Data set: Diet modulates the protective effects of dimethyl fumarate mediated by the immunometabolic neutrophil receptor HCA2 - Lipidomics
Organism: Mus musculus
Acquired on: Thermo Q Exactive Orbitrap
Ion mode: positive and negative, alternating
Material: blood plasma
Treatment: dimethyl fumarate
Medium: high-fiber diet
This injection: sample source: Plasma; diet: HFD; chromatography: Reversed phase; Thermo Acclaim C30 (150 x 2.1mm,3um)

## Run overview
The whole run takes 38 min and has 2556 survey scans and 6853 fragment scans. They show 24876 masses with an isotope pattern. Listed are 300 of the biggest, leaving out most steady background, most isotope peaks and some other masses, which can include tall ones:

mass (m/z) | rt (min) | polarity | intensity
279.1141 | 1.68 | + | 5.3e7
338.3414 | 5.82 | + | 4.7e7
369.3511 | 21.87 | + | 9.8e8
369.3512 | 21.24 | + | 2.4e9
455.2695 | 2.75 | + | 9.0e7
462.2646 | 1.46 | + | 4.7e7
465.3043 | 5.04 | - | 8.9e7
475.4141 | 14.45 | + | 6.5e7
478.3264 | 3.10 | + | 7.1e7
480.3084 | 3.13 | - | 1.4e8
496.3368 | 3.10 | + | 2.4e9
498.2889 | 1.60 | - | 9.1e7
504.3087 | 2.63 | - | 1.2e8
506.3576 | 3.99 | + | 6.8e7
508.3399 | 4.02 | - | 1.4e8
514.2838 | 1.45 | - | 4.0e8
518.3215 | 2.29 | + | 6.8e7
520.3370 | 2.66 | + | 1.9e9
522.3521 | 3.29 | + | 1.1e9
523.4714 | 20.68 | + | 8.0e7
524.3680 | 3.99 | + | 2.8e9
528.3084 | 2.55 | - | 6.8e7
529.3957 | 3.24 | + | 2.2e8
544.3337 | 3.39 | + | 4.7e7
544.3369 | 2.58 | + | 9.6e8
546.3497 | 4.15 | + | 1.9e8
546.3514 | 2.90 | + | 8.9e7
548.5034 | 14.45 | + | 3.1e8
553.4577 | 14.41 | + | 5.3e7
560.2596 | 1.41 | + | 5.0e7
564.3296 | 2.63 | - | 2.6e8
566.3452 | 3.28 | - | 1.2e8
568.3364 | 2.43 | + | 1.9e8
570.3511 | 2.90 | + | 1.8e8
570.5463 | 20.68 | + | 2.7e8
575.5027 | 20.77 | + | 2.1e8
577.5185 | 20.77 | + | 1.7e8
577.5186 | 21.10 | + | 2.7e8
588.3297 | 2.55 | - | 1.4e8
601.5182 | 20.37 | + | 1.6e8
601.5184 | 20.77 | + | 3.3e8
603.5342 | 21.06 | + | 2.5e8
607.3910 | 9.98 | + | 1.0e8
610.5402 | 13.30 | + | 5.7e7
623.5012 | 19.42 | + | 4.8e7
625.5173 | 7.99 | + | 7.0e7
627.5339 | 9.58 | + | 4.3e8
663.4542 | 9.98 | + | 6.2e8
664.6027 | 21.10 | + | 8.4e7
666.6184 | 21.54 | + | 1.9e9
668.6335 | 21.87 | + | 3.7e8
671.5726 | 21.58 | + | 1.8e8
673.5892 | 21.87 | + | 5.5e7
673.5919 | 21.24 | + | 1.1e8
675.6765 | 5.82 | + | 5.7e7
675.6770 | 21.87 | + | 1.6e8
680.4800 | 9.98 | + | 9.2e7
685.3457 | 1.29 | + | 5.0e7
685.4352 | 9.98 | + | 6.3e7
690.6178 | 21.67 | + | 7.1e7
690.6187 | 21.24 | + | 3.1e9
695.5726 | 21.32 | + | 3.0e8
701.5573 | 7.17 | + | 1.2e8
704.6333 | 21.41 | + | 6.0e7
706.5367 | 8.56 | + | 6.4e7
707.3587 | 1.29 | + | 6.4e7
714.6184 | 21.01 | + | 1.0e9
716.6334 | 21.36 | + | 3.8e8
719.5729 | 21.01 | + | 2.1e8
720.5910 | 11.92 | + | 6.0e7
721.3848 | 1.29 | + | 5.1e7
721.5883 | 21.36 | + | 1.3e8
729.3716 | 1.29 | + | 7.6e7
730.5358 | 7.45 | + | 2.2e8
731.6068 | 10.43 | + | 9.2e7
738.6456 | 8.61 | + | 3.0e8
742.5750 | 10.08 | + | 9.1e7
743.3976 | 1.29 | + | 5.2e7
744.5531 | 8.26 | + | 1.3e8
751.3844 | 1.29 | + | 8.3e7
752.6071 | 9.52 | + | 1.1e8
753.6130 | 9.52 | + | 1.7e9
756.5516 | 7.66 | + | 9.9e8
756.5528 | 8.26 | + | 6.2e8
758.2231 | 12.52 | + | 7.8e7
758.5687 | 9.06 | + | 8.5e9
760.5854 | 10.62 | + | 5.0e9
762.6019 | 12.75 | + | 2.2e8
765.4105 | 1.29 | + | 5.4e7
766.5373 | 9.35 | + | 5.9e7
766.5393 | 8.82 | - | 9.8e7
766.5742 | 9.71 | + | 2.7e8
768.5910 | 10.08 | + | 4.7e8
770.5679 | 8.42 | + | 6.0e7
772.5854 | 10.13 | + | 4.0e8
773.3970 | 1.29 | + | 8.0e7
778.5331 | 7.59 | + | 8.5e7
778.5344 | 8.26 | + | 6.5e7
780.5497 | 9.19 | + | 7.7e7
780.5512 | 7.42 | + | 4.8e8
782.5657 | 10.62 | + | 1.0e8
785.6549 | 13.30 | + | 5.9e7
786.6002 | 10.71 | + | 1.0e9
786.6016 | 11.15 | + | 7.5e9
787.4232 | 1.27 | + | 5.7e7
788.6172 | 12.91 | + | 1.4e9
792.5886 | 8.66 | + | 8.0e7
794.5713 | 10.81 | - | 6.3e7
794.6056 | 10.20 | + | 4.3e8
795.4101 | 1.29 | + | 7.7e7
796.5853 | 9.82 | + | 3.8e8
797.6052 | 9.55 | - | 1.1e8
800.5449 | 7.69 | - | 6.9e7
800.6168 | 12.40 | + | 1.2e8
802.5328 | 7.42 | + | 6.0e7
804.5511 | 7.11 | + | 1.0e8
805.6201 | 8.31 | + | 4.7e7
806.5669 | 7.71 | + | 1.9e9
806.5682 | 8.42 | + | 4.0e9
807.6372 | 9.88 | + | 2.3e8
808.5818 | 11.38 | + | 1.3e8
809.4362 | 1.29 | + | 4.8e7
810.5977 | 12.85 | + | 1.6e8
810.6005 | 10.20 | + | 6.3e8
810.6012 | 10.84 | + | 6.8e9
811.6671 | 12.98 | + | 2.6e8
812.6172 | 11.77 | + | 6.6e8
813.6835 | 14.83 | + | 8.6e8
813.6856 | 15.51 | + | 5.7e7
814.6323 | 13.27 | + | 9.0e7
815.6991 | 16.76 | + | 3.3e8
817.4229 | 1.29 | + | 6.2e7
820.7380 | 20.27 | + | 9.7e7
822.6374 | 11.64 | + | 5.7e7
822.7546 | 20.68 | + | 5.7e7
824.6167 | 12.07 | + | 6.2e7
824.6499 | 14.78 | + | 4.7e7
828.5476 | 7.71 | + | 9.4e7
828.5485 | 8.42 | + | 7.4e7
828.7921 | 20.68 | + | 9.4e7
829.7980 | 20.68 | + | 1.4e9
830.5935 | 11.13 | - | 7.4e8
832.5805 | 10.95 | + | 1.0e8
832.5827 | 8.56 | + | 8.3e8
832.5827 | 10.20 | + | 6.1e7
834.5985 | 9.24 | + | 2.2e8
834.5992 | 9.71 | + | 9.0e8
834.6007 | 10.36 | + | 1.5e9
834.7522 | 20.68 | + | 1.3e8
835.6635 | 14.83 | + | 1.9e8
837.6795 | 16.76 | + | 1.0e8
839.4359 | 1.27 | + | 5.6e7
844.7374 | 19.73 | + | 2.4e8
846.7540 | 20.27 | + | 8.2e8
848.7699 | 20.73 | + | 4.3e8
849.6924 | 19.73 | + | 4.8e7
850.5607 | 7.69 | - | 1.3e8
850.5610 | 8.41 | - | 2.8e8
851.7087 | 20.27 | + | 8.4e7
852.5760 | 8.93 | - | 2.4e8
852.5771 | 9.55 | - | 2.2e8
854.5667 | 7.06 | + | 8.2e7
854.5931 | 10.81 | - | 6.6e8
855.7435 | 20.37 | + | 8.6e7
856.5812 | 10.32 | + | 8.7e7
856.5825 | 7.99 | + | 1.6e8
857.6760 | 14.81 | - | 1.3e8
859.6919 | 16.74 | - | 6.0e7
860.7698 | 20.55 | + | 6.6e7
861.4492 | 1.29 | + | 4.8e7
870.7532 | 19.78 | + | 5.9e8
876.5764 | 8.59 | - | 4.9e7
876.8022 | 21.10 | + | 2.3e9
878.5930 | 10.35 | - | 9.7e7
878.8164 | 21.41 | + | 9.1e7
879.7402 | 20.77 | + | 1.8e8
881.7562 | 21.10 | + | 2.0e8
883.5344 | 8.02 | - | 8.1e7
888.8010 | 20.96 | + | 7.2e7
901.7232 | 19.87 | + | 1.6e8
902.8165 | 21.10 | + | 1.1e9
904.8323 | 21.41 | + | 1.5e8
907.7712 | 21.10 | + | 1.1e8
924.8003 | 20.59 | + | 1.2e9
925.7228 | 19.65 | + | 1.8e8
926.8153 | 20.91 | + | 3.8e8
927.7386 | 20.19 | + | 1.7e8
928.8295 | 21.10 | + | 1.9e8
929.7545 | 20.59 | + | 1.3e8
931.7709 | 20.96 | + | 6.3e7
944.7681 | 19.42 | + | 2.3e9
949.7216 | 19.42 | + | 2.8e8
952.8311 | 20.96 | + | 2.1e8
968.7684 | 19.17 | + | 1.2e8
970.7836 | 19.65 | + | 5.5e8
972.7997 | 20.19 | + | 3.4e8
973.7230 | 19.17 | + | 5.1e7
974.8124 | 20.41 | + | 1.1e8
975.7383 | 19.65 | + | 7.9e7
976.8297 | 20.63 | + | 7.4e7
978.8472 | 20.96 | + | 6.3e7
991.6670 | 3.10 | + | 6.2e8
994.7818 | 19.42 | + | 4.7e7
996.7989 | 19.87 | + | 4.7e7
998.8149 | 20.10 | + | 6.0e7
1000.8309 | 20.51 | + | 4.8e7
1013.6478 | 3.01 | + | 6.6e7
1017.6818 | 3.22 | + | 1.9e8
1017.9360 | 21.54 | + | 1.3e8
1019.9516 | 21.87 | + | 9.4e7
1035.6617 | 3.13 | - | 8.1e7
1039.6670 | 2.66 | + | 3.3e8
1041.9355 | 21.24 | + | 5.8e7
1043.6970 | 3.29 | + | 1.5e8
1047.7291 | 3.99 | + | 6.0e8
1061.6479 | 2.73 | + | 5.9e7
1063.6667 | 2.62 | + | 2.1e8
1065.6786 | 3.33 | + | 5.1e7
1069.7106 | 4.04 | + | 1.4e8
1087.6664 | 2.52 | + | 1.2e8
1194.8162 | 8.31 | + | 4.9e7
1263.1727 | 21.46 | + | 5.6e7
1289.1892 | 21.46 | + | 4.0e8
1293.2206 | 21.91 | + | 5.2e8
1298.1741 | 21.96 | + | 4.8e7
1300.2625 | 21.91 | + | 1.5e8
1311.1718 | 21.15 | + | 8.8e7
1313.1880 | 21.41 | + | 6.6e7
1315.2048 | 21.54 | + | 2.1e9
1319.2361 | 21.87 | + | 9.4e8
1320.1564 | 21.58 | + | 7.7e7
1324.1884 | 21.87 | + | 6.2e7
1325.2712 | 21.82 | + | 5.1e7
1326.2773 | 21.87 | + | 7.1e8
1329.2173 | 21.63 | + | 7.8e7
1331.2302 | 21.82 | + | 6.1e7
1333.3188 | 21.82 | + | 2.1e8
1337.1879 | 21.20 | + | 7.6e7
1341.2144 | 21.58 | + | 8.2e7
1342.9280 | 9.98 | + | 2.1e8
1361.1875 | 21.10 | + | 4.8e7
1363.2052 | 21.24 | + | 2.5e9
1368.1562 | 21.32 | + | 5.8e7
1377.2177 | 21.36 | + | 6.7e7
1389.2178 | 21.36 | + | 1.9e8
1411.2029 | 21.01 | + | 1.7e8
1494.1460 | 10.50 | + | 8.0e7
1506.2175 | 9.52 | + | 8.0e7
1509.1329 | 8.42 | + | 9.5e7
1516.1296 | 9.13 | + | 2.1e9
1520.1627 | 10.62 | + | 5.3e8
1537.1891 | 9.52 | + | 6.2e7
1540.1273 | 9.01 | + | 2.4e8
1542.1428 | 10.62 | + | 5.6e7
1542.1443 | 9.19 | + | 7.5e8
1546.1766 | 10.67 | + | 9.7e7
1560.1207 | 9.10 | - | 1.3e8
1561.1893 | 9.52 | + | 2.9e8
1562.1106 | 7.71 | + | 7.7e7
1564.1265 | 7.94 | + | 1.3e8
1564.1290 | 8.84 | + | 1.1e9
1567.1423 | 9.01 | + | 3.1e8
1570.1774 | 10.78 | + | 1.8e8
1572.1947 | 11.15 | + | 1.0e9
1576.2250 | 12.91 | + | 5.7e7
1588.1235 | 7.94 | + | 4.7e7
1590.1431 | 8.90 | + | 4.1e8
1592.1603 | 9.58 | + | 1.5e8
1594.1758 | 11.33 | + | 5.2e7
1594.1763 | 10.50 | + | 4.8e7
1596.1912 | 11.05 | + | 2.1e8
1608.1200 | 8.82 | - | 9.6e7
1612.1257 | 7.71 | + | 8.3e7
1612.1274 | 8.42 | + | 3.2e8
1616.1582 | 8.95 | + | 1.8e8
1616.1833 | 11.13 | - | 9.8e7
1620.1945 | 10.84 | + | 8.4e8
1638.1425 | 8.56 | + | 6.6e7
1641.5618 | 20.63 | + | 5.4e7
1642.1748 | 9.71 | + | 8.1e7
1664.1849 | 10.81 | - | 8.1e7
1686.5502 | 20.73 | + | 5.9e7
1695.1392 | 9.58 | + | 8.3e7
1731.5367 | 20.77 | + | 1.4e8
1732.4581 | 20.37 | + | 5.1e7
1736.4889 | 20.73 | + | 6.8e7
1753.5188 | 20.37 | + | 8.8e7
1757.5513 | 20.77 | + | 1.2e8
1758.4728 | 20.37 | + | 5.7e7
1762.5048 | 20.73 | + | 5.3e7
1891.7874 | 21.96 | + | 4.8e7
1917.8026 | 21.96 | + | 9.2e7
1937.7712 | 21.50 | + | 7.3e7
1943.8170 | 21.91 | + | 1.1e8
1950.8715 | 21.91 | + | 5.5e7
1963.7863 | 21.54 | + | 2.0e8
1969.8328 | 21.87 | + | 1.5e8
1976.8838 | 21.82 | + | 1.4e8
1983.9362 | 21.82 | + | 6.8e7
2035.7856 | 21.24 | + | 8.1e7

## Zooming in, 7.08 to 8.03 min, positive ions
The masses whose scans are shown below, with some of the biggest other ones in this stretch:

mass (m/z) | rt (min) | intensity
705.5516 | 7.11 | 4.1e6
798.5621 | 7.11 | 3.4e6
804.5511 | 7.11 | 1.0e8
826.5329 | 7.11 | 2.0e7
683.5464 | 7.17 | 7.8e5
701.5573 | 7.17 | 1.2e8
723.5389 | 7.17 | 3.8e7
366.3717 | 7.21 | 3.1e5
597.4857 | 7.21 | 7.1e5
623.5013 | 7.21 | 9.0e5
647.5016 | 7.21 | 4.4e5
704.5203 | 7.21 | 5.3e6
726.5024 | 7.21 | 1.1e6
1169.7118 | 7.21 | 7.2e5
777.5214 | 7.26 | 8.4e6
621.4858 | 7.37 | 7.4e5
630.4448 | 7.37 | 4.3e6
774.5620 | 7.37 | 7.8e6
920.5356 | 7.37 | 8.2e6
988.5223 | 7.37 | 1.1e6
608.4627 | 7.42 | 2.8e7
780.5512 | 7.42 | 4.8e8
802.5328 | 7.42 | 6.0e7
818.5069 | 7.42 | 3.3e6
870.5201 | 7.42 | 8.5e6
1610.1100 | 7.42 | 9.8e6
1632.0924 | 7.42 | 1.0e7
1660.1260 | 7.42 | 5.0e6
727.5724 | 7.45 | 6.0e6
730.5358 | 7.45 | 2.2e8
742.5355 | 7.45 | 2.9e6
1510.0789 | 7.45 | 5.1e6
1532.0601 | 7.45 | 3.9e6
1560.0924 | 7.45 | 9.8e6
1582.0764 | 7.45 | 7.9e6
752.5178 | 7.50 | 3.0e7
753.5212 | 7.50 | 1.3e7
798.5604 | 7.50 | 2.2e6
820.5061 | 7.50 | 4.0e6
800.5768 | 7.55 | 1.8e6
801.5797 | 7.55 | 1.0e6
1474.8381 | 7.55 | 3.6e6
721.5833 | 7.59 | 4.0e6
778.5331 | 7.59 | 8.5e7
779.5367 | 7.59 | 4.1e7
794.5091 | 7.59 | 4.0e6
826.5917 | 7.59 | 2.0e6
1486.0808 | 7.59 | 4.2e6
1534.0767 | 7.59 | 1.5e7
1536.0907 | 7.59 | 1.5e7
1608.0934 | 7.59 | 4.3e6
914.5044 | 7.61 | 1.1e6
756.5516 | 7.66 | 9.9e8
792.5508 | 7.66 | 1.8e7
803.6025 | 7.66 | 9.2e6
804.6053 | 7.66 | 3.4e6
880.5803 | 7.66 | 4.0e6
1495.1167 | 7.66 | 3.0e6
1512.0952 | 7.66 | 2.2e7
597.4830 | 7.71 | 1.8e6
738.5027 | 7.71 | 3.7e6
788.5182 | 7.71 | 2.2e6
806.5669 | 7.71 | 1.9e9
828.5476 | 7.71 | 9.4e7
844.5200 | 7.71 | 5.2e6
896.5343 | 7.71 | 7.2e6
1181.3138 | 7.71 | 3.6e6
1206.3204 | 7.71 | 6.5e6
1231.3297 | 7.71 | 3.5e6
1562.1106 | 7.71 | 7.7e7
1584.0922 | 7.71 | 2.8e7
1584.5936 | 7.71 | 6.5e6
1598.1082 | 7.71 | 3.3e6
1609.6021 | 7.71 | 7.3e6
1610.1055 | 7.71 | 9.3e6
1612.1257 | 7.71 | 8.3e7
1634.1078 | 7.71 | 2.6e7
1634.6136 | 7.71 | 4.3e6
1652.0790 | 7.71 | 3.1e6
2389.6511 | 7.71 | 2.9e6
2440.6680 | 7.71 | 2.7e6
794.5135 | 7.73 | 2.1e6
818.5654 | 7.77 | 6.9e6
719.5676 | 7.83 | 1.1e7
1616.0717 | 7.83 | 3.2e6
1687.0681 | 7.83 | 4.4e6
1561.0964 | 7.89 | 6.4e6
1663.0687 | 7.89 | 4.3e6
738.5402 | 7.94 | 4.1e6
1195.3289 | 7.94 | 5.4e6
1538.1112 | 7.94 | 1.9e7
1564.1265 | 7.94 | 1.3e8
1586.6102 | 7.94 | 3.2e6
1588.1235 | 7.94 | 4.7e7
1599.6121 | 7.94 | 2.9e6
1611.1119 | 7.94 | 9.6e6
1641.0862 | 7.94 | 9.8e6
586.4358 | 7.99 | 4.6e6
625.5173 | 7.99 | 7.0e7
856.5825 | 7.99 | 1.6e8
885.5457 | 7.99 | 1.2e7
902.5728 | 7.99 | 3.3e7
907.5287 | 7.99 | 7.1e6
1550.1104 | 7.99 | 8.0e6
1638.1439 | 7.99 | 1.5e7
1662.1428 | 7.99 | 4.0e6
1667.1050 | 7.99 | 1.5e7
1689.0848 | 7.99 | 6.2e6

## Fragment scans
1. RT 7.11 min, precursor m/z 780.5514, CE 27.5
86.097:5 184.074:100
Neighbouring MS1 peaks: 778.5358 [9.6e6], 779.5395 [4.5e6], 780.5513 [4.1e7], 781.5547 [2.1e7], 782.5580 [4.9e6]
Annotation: Likely formula C44H78NO8P ([M+H]+, ion C44H79NO8P+). (p = 1.00). Likely class: Glycerophospholipids.
Annotated peaks: 86.097 C5H12N+ | 184.074 C5H15NO4P+

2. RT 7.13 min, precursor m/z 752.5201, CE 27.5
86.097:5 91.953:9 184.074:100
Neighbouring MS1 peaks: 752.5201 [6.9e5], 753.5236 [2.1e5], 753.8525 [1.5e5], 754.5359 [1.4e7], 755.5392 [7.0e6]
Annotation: [M+H]+ of PC 34:5, C42H74NO8P (rule-based lipid annotation).
Annotated peaks: 86.097 C5H12N+ | 184.074 C5H15NO4P+

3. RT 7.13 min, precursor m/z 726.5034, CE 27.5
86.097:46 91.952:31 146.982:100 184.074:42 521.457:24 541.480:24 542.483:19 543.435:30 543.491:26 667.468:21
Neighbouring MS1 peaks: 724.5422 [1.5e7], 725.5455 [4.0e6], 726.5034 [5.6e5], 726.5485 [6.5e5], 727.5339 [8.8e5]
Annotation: Likely formula C38H74NO8P ([M+Na]+, ion C38H74NNaO8P+). (p = 0.96). Likely class: Glycerophospholipids.
Annotated peaks: 86.097 C5H12N+ | 146.982 C2H5NaO4P+ | 543.491 C33H68O3P+

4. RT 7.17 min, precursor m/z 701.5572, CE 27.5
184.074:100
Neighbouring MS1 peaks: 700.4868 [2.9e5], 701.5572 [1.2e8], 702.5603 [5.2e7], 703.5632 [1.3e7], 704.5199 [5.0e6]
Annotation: [M+H]+ of SM 34:2;O2, C39H77N2O6P. (p = 0.99).
Annotated peaks: 184.074 C5H15NO4P+

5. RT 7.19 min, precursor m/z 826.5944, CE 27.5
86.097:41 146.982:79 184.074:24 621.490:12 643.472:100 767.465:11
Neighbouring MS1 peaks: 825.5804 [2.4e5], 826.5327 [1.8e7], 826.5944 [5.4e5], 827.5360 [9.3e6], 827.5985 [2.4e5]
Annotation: Probably PC 38:4;O, C46H84NO9P, as [M+H]+. (p = 0.74) The spectrum may be mixed.
Annotated peaks: 86.097 C5H12N+ | 184.074 C5H15NO4P+ | 621.490 C34H70O7P+ | 643.472 C36H68O7P+

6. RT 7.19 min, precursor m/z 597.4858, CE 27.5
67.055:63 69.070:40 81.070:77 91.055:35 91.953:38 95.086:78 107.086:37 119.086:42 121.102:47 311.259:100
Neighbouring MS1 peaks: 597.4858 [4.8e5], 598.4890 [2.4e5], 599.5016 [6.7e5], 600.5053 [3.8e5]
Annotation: Best ion formula, uncertain: C39H65O4+.
Annotated peaks: 67.055 C5H7+ | 69.070 C5H9+ | 81.070 C6H9+ | 91.055 C7H7+ | 95.086 C7H11+ | 107.086 C8H11+ | 119.086 C9H11+ | 121.102 C9H13+ | 311.259 C19H35O3+

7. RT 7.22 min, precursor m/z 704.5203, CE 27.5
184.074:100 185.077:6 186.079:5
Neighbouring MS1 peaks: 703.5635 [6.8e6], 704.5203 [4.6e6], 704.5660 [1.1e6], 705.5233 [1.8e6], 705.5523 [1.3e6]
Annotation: Appears at about the same time as scan 3, and together they fit one molecule, C38H74NO8P, as [M+Na]+ there and [M+H]+ here. Level 3: PC 30:1 | C38H74NO8P | [M+H]+.
Annotated peaks: 184.074 C5H15NO4P+

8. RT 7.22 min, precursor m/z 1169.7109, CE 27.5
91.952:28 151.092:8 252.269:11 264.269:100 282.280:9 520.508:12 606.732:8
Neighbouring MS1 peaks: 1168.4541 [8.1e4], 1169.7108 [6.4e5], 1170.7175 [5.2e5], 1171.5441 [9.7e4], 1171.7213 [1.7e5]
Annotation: [M+H]+ of C57H104N2O22; a weak lead is CCCCCCCCCCCCCC=CC(O)C(COC1OC(CO)C(OC2OC(CO)C(O)C(OC3(C(=O)O)CC(O)C(NC(=O)CO)C(C(O)C(O)CO)O3)C2O)C(O)C1O)NC(=O)CCCCCCCCCCCCCCC or something close to it. A better scan would help confirm this. (p = 0.51).
Structure candidates for C57H104N2O22 [M+H]+, most likely first: CCCCCCCCCCCCCC=CC(O)C(COC1OC(CO)C(OC2OC(CO)C(O)C(OC3(C(=O)O)CC(O)C(NC(=O)CO)C(C(O)C(O)CO)O3)C2O)C(O)C1O)NC(=O)CCCCCCCCCCCCCCC 12% | other 88%
Annotated peaks: 252.269 C17H34N+ | 264.269 C18H34N+ | 282.280 C18H36NO+

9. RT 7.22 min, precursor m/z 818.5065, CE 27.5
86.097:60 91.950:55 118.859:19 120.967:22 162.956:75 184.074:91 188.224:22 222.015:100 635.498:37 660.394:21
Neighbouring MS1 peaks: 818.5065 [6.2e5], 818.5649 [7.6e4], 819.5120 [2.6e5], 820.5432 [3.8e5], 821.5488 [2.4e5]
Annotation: Appears at about the same time as scan 1, and the two masses fit one molecule, C44H78NO8P, as [M+H]+ there and [M+K]+ here. That would make the ion C44H78KNO8P+.
Annotated peaks: 86.097 C5H12N+ | 162.956 C2H5KO4P+

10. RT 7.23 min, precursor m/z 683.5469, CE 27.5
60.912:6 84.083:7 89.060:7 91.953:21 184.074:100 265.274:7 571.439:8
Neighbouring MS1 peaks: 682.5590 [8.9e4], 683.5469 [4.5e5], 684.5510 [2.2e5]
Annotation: A weak lead: SM 34:2;O2, C39H77N2O6P, [M+H-H2O]+. (p = 0.51).
Annotated peaks: 184.074 C5H15NO4P+

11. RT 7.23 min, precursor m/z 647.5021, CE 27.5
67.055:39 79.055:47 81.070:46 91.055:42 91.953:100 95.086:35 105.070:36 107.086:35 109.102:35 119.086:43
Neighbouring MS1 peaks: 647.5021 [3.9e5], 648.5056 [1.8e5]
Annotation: Low-mass fragments fit 119.086 C9H11+, 109.102 C8H13+, 107.086 C8H11+, 105.070 C8H9+, 95.086 C7H11+, 91.055 C7H7+, 81.070 C6H9+, 79.055 C6H7+, 67.055 C5H7+. Possible markers: 91.055 (benzyl or tropylium).

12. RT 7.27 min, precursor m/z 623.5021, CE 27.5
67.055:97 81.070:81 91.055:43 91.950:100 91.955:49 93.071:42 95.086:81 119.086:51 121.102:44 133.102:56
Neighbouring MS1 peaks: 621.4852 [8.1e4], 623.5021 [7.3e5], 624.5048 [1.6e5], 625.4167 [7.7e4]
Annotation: The ion is C41H67O4+. (p = 0.95). Likely class: Glycerolipids. A better scan would help confirm this.
Annotated peaks: 67.055 C5H7+ | 81.070 C6H9+ | 91.055 C7H7+ | 93.071 C7H9+ | 95.086 C7H11+ | 119.086 C9H11+ | 121.102 C9H13+ | 133.102 C10H13+

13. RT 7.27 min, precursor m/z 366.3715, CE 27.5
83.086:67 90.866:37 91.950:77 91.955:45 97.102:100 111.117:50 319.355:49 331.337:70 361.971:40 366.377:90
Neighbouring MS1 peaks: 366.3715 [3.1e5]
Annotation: Best ion formula, uncertain: C24H48NO+. (p = 0.60).
Annotated peaks: 83.086 C6H11+ | 97.102 C7H13+ | 111.117 C8H15+ | 331.337 C24H43+ | 366.377 C24H48NO+ precursor

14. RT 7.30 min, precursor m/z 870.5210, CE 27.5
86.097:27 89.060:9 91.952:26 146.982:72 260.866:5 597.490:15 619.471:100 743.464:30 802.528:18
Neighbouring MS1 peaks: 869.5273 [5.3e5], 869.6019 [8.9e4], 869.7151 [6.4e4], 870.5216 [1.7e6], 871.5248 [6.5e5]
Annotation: Low-mass fragments fit 89.060 C4H9O2+, 86.097 C5H12N+. Possible markers: 86.097 (leucine or isoleucine immonium).

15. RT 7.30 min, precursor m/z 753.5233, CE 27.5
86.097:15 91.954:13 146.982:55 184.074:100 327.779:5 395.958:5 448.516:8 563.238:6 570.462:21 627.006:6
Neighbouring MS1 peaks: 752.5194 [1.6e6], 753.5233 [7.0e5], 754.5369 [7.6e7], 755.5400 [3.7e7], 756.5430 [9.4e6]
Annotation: The ion is C40H76NNaO8P+. (p = 0.92) Likely class: Glycerophospholipids. What was isolated is the M+1 isotope of that ion.

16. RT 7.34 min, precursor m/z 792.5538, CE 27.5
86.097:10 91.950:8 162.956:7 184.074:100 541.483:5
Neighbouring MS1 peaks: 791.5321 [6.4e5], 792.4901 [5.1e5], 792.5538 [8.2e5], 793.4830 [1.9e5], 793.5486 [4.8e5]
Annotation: Best ion formula, uncertain: C45H79NO8P+.
Annotated peaks: 86.097 C5H12N+ | 184.074 C5H15NO4P+ | 541.483 C33H65O5+

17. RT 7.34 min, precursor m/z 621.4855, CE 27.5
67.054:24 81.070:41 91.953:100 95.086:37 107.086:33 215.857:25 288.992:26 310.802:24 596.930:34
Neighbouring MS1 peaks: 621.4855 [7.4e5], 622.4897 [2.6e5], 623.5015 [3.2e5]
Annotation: Low-mass fragments fit 107.086 C8H11+, 95.086 C7H11+, 81.070 C6H9+, 67.054 C5H7+.

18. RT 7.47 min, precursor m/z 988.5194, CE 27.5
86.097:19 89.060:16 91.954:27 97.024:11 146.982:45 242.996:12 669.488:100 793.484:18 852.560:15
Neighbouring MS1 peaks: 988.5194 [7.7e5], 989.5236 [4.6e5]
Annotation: Low-mass fragments fit 89.060 C4H9O2+, 86.097 C5H12N+. Possible markers: 89.060 (polyethylene glycol unit), 86.097 (leucine or isoleucine immonium).

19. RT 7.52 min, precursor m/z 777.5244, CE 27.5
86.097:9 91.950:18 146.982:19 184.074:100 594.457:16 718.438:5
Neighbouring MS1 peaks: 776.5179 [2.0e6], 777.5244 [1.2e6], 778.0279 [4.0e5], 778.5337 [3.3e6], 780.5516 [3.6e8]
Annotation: Best ion formula, uncertain: C42H76NNaO8P+. What was isolated is the M+1 isotope of that ion. (p = 0.65)

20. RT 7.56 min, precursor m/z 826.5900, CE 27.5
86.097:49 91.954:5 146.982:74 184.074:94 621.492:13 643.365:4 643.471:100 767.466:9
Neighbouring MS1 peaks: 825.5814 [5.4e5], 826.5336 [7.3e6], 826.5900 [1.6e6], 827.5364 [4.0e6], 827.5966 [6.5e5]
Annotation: Probably PC 38:4;O, C46H84NO9P, as [M+H]+. (p = 0.76) The spectrum may be mixed.
Annotated peaks: 86.097 C5H12N+ | 184.074 C5H15NO4P+ | 643.471 C36H68O7P+

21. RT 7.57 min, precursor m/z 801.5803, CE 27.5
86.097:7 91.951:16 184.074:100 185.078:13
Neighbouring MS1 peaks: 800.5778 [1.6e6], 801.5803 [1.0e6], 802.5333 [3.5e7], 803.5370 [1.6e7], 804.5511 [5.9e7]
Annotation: A weak lead: PC 36:3;O, C44H82NO9P, [M+H]+. What was isolated is the M+1 isotope of that ion. (p = 0.67)

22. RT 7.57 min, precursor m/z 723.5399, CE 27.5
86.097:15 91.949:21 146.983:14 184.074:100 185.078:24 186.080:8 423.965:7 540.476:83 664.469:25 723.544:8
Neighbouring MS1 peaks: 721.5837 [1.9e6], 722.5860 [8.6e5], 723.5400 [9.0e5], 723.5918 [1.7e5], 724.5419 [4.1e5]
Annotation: This mass peaks at the same time as that of scan 4, and together they fit one molecule, C39H77N2O6P, as [M+H]+ there and [M+Na]+ here. That would make the ion C39H77N2NaO6P+.
Annotated peaks: 86.097 C5H12N+ | 146.983 C2H5NaO4P+ | 664.469 C36H68NNaO6P+ | 723.544 C39H77N2NaO6P+ precursor

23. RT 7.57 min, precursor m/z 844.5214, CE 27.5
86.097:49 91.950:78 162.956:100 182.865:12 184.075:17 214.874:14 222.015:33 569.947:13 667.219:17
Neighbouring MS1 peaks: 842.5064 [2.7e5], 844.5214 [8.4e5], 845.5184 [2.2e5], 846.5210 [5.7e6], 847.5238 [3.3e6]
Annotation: A weak lead: PC 38:6, C46H80NO8P, [M+K]+. This ion alone may not settle the call. (p = 0.65).
Annotated peaks: 86.097 C5H12N+ | 162.956 C2H5KO4P+

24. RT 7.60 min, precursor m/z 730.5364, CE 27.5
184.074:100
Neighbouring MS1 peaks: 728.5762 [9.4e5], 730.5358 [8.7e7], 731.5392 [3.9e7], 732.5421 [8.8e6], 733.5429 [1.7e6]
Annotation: Fragments are those of a phosphatidylcholine. Mass fits PC 32:2, C40H76NO8P, as [M+H]+.
Annotated peaks: 184.074 C5H15NO4P+

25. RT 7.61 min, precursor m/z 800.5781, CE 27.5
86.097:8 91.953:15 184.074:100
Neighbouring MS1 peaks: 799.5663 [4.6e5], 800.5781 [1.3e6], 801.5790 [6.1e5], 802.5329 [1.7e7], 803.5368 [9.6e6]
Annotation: A weak lead: PC 36:3;O, C44H82NO9P, [M+H]+. (p = 0.63).
Annotated peaks: 86.097 C5H12N+ | 184.074 C5H15NO4P+

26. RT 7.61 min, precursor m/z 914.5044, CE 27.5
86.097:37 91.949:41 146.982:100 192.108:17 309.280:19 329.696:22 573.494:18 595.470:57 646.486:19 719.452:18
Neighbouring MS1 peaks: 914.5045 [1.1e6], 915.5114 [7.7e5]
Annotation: Low-mass fragments fit 86.097 C5H12N+. Possible markers: 86.097 (leucine or isoleucine immonium).

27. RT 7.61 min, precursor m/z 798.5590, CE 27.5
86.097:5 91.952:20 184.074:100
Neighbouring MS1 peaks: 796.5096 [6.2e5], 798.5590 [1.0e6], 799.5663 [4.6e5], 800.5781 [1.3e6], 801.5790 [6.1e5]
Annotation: Probably PC 36:4;O, C44H80NO9P, as [M+H]+. (p = 0.85).
Annotated peaks: 86.097 C5H12N+ | 184.074 C5H15NO4P+

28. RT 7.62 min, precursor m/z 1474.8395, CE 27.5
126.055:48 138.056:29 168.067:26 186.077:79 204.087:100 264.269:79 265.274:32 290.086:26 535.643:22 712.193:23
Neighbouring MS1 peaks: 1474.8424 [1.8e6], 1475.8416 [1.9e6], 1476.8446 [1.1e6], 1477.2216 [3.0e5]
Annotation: Low-mass fragments fit 138.056 C7H8NO2+.

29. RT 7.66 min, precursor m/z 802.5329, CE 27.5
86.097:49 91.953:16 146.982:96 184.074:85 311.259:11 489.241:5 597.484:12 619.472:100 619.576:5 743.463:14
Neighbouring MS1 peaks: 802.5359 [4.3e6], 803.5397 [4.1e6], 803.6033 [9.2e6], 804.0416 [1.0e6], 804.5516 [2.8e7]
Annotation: This mass peaks at the same time as that of scan 1, and together they fit one molecule, C44H78NO8P, as [M+H]+ there and [M+Na]+ here. Probably PC 36:5, C44H78NO8P, as [M+Na]+. (p = 0.89).
Annotated peaks: 86.097 C5H12N+ | 146.982 C2H5NaO4P+ | 489.241 C25H39NaO6P+ | 619.576 C42H76NaO+ | 743.463 C41H69NaO8P+

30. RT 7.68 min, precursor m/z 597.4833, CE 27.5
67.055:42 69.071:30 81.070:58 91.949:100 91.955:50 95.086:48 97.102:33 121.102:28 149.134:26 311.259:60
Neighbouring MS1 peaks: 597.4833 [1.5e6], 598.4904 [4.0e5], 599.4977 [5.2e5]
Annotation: Low-mass fragments fit 149.134 C11H17+, 121.102 C9H13+, 97.102 C7H13+, 95.086 C7H11+, 81.070 C6H9+, 69.071 C5H9+, 67.055 C5H7+.

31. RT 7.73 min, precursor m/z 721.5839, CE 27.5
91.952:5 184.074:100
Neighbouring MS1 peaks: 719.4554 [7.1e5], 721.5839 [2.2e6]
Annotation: Likely formula C39H81N2O7P ([M+H]+, ion C39H82N2O7P+). (p = 0.83).
Annotated peaks: 184.074 C5H15NO4P+

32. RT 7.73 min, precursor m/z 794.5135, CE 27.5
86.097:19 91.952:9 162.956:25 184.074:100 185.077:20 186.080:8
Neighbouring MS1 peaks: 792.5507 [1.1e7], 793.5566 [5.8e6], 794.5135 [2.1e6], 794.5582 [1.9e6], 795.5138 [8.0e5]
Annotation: Best ion formula, uncertain: C42H78KNO8P+. This ion alone may not settle the call. (p = 0.55).
Annotated peaks: 86.097 C5H12N+ | 162.956 C2H5KO4P+

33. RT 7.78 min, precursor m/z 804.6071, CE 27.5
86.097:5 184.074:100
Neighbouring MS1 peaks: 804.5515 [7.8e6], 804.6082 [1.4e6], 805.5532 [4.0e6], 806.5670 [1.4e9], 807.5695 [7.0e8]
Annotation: Likely formula C44H86NO9P ([M+H]+, ion C44H87NO9P+). (p = 0.74) Likely class: Glycerophospholipids. The spectrum may be mixed.
Annotated peaks: 86.097 C5H12N+ | 184.074 C5H15NO4P+

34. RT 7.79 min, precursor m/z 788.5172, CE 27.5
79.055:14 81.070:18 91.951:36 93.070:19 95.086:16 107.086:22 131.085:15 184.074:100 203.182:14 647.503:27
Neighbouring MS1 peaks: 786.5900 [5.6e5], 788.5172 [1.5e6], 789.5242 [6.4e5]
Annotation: Best ion formula, uncertain: C45H75NO8P+. (p = 0.81). Likely class: Glycerophospholipids.
Annotated peaks: 79.055 C6H7+ | 81.070 C6H9+ | 93.070 C7H9+ | 95.086 C7H11+ | 107.086 C8H11+ | 131.085 C10H11+ | 184.074 C5H15NO4P+ | 203.182 C15H23+

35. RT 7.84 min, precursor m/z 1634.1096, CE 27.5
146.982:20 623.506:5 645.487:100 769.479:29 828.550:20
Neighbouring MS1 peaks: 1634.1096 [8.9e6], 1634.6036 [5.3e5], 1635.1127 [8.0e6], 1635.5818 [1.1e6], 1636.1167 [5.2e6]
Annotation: The ion is C92H160N2NaO16P2+. This ion alone may not settle the call. Much of the strong signal is not assigned to this ion.

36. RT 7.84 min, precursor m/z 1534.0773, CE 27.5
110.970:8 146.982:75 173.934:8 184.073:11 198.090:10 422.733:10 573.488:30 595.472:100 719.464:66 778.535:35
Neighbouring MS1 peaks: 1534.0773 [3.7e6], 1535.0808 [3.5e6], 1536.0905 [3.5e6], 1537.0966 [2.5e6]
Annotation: The ion is C84H156N2NaO16P2+. This ion alone may not settle the call. Much of the strong signal is not assigned to this ion.

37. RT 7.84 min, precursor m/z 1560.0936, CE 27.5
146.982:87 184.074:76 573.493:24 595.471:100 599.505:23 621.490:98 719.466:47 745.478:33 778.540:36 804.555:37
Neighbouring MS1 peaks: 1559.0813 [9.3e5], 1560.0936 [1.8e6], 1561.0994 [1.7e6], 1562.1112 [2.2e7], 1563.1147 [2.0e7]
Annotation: This mass peaks at the same time as that of scan 1, and together they fit one molecule, C44H78NO8P, as [M+H]+ there and [2M+H]+ here. The ion is then C88H157N2O16P2+.

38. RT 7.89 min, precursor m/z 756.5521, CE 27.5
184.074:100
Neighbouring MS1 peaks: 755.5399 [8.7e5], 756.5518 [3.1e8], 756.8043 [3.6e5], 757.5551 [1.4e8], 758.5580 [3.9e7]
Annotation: Likely formula C42H78NO8P ([M+H]+, ion C42H79NO8P+). (p = 0.88). Likely class: Glycerophospholipids.
Annotated peaks: 184.074 C5H15NO4P+

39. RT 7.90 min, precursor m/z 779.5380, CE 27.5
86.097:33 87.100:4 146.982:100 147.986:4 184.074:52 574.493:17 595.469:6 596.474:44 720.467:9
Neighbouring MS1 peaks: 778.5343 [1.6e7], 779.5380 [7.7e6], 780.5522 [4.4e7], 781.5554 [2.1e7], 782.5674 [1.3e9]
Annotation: Probably PC 34:3, C42H78NO8P, as [M+Na]+. What was isolated is the M+1 isotope of that ion. (p = 0.88)

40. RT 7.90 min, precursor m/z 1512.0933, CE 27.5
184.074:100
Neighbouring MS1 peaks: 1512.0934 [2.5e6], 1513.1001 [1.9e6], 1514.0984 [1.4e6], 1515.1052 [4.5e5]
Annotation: Elutes with scan 38, and the two masses fit one molecule, C42H78NO8P, as [M+H]+ there and [2M+H]+ here. Probably PC 34:3, C42H78NO8P, as [2M+H]+. This ion alone may not settle the call. (p = 0.84).
Annotated peaks: 184.074 C5H15NO4P+

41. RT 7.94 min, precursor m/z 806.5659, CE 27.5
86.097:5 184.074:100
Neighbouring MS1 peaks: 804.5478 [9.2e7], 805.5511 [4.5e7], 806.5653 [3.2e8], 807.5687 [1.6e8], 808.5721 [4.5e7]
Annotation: This mass peaks at the same time as that of scan 23, and together they fit one molecule, C46H80NO8P, as [M+K]+ there and [M+H]+ here. [M+H]+ of PC 38:6, C46H80NO8P. (p = 0.96).
Annotated peaks: 86.097 C5H12N+ | 184.074 C5H15NO4P+

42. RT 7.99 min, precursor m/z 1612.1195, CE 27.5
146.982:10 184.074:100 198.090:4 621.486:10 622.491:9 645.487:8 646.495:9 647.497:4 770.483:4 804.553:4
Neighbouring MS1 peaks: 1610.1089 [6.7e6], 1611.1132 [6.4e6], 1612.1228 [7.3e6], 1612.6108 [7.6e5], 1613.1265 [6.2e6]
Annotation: Comes out with scan 41, and together they fit one molecule, C46H80NO8P, as [M+H]+ there and [2M+H]+ here. A weak lead: PC 38:6, C46H80NO8P, [2M+H]+. This ion alone may not settle the call. (p = 0.67).
Annotated peaks: 184.074 C5H15NO4P+ | 198.090 C6H17NO4P+

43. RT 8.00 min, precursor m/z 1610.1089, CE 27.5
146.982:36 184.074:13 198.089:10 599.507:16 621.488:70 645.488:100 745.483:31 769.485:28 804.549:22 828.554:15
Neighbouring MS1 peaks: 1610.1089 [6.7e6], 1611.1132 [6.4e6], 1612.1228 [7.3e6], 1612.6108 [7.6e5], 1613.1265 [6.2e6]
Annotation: Best ion formula, uncertain: C90H160N2NaO16P2+. This ion alone may not settle the call. Much of the strong signal is not assigned to this ion.

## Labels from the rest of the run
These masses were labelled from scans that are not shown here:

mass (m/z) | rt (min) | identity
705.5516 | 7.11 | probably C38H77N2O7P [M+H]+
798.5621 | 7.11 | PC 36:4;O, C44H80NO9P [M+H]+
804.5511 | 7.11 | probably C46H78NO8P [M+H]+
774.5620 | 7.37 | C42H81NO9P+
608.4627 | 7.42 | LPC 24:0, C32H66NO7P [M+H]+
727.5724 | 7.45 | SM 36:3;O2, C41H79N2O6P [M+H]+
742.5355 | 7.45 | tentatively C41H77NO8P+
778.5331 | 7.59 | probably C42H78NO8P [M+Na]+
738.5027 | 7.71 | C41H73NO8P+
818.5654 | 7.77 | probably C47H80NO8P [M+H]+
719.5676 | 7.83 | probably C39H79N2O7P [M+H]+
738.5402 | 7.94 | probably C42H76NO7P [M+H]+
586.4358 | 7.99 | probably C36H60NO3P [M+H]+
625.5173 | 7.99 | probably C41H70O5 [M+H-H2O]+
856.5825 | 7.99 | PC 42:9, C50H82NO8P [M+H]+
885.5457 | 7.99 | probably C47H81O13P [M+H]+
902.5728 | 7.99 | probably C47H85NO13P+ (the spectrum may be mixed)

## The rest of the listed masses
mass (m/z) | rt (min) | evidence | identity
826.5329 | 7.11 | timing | probably [M+Na]+ of the molecule that gives 804.5511 (C46H78NO8P)
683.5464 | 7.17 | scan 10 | tentatively SM 34:2;O2, C39H77N2O6P [M+H-H2O]+
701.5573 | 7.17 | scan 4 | SM 34:2;O2, C39H77N2O6P [M+H]+
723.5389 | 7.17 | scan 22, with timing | probably [M+Na]+ of the molecule that gives 701.5573 (SM 34:2;O2)
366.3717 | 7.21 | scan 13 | tentatively C24H48NO+
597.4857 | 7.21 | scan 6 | tentatively C39H65O4+
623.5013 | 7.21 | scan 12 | probably C41H67O4+
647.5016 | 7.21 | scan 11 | unassigned
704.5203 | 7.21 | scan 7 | PC 30:1, C38H74NO8P [M+H]+
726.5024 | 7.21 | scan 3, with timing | probably [M+Na]+ of the molecule that gives 704.5203 (PC 30:1)
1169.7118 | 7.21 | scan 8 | tentatively CCCCCCCCCCCCCC=CC(O)C(COC1OC(CO)C(OC2OC(CO)C(O)C(OC3(C(=O)O)CC(O)C(NC(=O)CO)C(C(O)C(O)CO)O3)C2O)C(O)C1O)NC(=O)CCCCCCCCCCCCCCC or an isomer, C57H104N2O22 [M+H]+
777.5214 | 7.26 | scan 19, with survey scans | probably an isotope peak of 776.5181
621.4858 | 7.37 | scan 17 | unassigned
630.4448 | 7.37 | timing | probably [M+Na]+ of the molecule that gives 608.4627 (LPC 24:0)
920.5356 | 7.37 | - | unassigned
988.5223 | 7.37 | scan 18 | unassigned
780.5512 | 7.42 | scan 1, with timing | probably [M+H]+ of the molecule that gives 802.5328 (likely PC 36:5)
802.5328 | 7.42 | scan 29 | likely PC 36:5, C44H78NO8P [M+Na]+
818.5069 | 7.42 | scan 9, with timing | probably [M+K]+ of the molecule that gives 802.5328 (likely PC 36:5)
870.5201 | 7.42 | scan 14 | unassigned
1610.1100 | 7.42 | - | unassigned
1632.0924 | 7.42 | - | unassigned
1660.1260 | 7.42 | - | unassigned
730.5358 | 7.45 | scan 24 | PC 32:2, C40H76NO8P [M+H]+
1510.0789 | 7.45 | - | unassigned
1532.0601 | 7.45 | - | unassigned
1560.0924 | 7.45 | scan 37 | tentatively C88H157N2O16P2+ (the spectrum may be mixed)
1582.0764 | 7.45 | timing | probably [2M+Na]+ of the molecule that gives 802.5328 (likely PC 36:5)
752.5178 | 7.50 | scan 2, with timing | PC 34:5, C42H74NO8P [M+H]+, though it may just be [M+Na]+ of the molecule that gives 730.5358 (PC 32:2)
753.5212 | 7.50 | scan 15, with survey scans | probably an isotope peak of 752.5178
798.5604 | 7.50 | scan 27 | likely PC 36:4;O, C44H80NO9P [M+H]+
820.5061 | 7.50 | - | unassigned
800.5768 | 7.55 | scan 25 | tentatively PC 36:3;O, C44H82NO9P [M+H]+
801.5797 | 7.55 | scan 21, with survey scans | probably an isotope peak of 800.5768
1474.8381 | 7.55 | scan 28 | unassigned
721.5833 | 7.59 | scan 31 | probably C39H81N2O7P [M+H]+
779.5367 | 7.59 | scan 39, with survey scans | probably an isotope peak of 778.5331
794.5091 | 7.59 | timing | probably [M+K]+ of the molecule that gives 778.5331 (C42H78NO8P)
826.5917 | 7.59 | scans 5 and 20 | likely PC 38:4;O, C46H84NO9P [M+H]+ (the spectrum may be mixed)
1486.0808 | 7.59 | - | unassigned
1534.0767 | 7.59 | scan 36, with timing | probably [2M+Na]+ of the molecule that gives 1512.0952 (likely PC 34:3)
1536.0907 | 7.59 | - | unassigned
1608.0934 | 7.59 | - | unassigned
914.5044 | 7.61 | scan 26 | unassigned
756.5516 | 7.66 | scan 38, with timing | probably [M+H]+ of the molecule that gives 1512.0952 (likely PC 34:3)
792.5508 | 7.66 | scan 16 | tentatively C45H79NO8P+
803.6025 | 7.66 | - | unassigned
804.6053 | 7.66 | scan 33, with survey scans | probably an isotope peak of 803.6025, and not the ion that its scan alone suggests
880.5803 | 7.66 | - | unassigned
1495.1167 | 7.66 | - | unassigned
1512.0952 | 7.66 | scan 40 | likely PC 34:3, C42H78NO8P [2M+H]+
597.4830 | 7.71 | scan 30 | unassigned
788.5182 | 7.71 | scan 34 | tentatively C45H75NO8P+
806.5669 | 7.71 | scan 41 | PC 38:6, C46H80NO8P [M+H]+
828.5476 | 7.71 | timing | probably [M+Na]+ of the molecule that gives 806.5669 (PC 38:6)
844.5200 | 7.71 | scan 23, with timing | probably [M+K]+ of the molecule that gives 806.5669 (PC 38:6)
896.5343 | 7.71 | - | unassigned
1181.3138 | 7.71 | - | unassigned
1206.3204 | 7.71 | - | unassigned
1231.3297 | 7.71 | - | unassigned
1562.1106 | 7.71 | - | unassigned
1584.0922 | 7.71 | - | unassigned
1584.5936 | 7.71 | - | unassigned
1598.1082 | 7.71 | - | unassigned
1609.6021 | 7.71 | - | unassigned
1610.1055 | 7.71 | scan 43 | tentatively C90H160N2NaO16P2+ (the spectrum may be mixed)
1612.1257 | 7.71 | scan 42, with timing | probably [2M+H]+ of the molecule that gives 806.5669 (PC 38:6)
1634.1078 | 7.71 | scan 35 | probably C92H160N2NaO16P2+ (the spectrum may be mixed)
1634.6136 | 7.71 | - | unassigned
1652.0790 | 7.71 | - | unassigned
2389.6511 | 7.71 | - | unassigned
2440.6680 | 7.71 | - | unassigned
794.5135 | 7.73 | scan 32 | tentatively C42H78KNO8P+
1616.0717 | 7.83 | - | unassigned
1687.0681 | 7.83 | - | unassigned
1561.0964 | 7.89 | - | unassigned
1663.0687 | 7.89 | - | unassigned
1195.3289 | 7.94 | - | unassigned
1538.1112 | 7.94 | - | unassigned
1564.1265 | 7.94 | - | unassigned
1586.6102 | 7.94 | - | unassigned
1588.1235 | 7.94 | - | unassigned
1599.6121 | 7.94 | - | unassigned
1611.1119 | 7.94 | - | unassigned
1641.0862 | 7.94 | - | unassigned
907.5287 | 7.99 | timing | probably [M+Na]+ of the molecule that gives 885.5457 (C47H81O13P)
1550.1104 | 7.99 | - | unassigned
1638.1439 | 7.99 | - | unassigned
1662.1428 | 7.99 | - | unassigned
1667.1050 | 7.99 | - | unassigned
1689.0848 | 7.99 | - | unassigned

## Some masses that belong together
- At 7.11 min, 2 masses probably come from one molecule, C46H78NO8P: 804.5511 [M+H]+ and 826.5329 [M+Na]+.
- At 7.17 min, 2 masses probably come from one molecule, SM 34:2;O2 (C39H77N2O6P): 701.5573 [M+H]+ and 723.5389 [M+Na]+.
- At 7.21 min, 2 masses probably come from one molecule, PC 30:1 (C38H74NO8P): 704.5203 [M+H]+ and 726.5024 [M+Na]+.
- At 7.42 min, 4 masses probably come from one molecule, likely PC 36:5 (C44H78NO8P): 802.5328 [M+Na]+, 780.5512 [M+H]+, 818.5069 [M+K]+ and 1582.0764 [2M+Na]+.
- At 7.42 min, 2 masses probably come from one molecule, LPC 24:0 (C32H66NO7P): 608.4627 [M+H]+ and 630.4448 [M+Na]+.
- At 7.59 min, 2 masses probably come from one molecule, C42H78NO8P: 778.5331 [M+Na]+ and 794.5091 [M+K]+.
- At 7.66 min, 3 masses probably come from one molecule, likely PC 34:3 (C42H78NO8P): 1512.0952 [2M+H]+, 756.5516 [M+H]+ and 1534.0767 [2M+Na]+.
- At 7.71 min, 4 masses probably come from one molecule, PC 38:6 (C46H80NO8P): 806.5669 [M+H]+, 828.5476 [M+Na]+, 844.5200 [M+K]+ and 1612.1257 [2M+H]+.
- At 7.99 min, 2 masses probably come from one molecule, C47H81O13P: 885.5457 [M+H]+ and 907.5287 [M+Na]+.